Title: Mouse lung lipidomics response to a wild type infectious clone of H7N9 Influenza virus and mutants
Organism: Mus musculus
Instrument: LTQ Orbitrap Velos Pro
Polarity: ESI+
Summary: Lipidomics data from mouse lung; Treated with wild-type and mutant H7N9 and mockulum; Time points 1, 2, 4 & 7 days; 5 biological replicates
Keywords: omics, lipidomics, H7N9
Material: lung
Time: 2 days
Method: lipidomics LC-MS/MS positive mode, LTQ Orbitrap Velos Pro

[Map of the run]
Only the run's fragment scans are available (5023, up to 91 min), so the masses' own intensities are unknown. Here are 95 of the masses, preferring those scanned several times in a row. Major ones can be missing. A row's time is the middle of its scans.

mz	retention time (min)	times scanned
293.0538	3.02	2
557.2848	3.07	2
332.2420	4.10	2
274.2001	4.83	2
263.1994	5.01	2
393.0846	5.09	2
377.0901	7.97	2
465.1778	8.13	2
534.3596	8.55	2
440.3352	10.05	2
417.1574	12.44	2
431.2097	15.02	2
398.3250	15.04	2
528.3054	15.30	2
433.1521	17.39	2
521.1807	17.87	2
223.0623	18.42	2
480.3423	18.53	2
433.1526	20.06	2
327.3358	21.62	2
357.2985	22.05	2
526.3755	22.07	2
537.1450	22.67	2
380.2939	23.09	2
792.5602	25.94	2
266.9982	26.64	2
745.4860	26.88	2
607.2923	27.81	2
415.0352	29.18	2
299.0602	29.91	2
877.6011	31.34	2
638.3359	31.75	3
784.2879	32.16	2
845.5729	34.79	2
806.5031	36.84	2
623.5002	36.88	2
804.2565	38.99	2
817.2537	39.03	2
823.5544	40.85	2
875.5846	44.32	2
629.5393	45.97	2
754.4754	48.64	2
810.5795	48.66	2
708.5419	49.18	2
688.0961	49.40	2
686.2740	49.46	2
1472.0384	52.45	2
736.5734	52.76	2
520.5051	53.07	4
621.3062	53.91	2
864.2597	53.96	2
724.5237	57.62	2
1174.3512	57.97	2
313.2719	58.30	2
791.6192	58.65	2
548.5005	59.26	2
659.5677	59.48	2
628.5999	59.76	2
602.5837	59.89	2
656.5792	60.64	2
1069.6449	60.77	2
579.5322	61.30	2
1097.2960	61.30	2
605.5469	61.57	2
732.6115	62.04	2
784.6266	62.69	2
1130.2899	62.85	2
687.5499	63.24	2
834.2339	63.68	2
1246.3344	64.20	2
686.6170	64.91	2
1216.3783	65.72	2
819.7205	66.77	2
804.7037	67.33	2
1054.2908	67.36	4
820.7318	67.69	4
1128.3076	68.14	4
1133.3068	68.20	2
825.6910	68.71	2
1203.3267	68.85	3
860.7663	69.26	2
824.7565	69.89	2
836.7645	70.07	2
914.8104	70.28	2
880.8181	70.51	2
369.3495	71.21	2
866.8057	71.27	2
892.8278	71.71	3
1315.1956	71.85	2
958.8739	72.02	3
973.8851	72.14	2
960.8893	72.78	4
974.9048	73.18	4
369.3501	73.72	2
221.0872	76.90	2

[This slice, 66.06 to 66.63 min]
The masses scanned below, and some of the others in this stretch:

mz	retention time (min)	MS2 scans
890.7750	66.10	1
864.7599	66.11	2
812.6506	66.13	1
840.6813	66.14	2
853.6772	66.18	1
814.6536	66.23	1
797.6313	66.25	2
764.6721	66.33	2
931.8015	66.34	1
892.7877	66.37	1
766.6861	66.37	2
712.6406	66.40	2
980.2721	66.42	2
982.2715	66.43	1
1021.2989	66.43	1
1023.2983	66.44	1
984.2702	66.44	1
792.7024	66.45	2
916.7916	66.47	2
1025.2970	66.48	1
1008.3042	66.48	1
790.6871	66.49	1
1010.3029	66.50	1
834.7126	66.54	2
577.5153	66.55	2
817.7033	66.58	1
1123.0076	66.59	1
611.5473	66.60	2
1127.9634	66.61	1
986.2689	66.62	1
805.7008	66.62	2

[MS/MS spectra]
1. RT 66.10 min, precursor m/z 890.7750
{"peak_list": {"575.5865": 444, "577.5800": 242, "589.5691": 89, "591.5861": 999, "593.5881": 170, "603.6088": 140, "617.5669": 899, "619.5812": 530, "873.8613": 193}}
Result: Tentative composition C55H104NO7+. The call may need more than this one scan.

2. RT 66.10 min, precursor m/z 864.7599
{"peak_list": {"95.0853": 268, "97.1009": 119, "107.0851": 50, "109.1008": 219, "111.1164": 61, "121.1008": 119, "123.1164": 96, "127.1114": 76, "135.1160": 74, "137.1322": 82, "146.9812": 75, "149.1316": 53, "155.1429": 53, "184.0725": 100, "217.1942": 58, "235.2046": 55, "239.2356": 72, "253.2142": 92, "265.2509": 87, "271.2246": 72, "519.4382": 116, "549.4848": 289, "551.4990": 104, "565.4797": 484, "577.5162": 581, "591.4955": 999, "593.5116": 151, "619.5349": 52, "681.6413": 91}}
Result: Tentative composition C53H102NO7+.

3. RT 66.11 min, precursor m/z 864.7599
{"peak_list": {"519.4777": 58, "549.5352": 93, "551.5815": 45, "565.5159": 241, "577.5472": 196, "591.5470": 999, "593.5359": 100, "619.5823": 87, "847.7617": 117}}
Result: Ion formula C53H102NO7+; adduct and structure open. This scan alone may not settle the call.

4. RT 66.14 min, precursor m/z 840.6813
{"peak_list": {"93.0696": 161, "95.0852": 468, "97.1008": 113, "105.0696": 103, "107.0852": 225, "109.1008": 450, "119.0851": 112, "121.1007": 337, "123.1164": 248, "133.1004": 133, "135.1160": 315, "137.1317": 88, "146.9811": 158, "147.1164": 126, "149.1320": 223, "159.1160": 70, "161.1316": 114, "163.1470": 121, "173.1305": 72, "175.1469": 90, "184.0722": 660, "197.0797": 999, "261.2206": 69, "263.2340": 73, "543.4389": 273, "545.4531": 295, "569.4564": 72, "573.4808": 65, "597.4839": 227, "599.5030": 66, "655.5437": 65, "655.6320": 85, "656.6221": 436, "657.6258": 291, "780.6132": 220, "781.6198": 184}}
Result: Small ions: 135.1160 C10H15+, 123.1164 C9H15+, 121.1007 C9H13+, 109.1008 C8H13+, 95.0852 C7H11+.

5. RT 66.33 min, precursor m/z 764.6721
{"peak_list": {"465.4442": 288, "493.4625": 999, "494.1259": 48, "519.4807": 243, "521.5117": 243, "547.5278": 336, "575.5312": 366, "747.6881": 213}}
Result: Tentative composition C47H90NO6+.

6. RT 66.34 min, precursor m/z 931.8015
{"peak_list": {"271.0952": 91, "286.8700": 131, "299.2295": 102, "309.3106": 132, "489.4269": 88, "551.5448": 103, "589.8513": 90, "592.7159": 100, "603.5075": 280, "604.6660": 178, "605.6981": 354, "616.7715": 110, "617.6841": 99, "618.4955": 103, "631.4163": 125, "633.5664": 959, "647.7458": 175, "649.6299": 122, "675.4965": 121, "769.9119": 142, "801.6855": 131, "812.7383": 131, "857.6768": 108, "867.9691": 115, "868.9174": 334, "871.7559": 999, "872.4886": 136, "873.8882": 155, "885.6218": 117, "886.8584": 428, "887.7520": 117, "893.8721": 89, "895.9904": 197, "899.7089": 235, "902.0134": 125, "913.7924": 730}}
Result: Precursor loses H2O to 913.7924. Tentative composition C57H107N2O7+. Another ion of the same compound would help confirm this.

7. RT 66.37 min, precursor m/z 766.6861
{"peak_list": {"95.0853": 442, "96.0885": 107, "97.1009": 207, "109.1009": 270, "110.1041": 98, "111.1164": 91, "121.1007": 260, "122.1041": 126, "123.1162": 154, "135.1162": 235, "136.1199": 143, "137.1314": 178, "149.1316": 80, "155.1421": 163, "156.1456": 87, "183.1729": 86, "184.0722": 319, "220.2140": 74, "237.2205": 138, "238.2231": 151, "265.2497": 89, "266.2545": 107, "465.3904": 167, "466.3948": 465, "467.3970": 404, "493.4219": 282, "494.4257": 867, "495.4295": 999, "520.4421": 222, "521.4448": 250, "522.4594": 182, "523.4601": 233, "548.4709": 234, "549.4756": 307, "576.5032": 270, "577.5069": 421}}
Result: Small ions: 135.1162 C10H15+, 121.1007 C9H13+, 109.1009 C8H13+, 97.1009 C7H13+, 95.0853 C7H11+.

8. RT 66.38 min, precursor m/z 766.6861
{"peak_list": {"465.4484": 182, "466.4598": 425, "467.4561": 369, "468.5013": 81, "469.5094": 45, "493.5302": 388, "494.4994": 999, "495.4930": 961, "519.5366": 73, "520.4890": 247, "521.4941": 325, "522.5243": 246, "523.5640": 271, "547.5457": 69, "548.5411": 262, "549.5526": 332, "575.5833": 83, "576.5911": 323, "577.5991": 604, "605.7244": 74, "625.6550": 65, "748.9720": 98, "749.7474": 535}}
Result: Ion formula C47H92NO6+; adduct and structure open. This scan alone may not settle the call.

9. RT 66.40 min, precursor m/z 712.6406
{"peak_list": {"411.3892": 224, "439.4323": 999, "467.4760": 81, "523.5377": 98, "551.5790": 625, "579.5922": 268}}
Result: Ion formula C43H86NO6+; adduct and structure open. This scan alone may not settle the call.

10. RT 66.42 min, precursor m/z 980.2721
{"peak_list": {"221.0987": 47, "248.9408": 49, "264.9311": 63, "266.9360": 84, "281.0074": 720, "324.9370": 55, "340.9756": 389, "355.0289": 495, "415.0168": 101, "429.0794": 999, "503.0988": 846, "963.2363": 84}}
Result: Likely siloxane background ion. This scan alone may not settle the call.

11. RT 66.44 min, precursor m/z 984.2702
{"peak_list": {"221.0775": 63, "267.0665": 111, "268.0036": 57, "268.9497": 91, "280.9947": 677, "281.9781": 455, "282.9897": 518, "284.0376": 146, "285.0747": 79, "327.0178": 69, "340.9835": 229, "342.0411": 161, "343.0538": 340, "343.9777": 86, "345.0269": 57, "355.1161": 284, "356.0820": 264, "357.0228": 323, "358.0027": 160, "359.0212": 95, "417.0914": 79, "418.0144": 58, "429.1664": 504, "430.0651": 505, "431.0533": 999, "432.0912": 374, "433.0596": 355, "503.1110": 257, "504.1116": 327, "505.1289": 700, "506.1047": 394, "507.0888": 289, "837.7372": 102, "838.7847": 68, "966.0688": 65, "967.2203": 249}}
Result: Likely siloxane background ion. This scan alone may not settle the call.

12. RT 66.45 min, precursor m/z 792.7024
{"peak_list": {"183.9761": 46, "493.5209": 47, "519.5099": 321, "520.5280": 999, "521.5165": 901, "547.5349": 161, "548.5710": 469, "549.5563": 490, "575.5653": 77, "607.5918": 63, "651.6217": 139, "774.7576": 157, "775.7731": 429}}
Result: Tentative composition C49H94NO6+.

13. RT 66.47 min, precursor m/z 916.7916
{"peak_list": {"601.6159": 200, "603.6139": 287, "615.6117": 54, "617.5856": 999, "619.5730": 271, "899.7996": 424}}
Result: Tentative composition C57H106NO7+.

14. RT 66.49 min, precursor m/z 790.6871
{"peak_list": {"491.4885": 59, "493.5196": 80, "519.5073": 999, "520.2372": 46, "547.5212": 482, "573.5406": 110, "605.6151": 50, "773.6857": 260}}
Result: Ion formula C49H92NO6+; adduct and structure open. This scan alone may not settle the call. Some main peaks are unassigned, so the spectrum may be mixed.

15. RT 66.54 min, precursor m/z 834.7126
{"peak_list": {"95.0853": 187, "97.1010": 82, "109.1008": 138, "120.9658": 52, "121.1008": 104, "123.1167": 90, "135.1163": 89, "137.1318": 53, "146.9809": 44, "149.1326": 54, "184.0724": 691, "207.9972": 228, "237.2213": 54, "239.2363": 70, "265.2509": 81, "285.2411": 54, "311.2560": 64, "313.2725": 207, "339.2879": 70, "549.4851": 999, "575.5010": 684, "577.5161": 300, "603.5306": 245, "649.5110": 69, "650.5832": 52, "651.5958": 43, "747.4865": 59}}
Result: Small ions: 135.1163 C10H15+, 123.1167 C9H15+, 121.1008 C9H13+, 109.1008 C8H13+, 95.0853 C7H11+.

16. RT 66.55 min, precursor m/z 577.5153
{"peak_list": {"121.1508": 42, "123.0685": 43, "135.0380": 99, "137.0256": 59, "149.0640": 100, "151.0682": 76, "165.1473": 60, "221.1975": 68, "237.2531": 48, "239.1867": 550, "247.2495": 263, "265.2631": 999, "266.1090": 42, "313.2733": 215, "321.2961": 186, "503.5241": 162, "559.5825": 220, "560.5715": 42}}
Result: Ion formula C37H69O4+; adduct and structure open. This scan alone may not settle the call.

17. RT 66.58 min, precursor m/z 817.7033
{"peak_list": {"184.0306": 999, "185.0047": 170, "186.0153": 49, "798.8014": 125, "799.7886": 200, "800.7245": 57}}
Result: Tentative composition C47H96N2O6P+. The selected precursor is its M+2 isotope peak.

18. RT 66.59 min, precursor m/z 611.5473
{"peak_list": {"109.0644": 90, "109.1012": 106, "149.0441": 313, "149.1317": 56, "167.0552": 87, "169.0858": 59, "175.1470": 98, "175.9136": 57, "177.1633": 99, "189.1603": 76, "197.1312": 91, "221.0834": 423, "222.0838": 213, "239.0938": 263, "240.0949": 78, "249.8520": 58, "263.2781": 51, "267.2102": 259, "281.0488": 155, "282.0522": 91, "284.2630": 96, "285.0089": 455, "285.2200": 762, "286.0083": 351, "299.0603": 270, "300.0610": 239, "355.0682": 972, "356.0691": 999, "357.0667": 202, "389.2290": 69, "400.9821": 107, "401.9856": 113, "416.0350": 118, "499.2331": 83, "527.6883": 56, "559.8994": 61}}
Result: Small ions: 149.1317 C11H17+, 109.1012 C8H13+, 109.0644 C7H9O+.

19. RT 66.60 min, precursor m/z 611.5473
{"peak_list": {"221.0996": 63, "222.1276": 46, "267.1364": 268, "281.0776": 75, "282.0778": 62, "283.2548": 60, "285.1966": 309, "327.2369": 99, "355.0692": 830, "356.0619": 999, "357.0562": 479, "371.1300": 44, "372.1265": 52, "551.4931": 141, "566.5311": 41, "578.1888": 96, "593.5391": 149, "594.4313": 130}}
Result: Likely siloxane background ion. This scan alone may not settle the call.

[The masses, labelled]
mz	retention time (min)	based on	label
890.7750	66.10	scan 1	tentatively C55H104NO7+
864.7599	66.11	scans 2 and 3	tentatively C53H102NO7+
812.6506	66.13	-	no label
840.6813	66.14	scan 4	no label
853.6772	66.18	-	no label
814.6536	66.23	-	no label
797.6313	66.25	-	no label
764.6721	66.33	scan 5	tentatively C47H90NO6+
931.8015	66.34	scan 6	tentatively C57H107N2O7+
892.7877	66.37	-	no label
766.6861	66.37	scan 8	probably C47H92NO6+
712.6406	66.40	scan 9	probably C43H86NO6+
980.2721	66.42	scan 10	probably a siloxane background ion
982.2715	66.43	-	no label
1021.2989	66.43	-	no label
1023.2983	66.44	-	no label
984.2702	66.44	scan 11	probably a siloxane background ion
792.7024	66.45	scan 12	tentatively C49H94NO6+
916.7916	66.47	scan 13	tentatively C57H106NO7+
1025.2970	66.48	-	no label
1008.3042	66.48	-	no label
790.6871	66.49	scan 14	probably C49H92NO6+ (the spectrum may be mixed)
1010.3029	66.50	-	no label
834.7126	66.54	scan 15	no label
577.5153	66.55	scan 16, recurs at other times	probably C37H69O4+ (perhaps background, or a peak's tail)
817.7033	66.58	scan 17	perhaps an isotope peak of C47H96N2O6P+
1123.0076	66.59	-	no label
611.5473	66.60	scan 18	no label
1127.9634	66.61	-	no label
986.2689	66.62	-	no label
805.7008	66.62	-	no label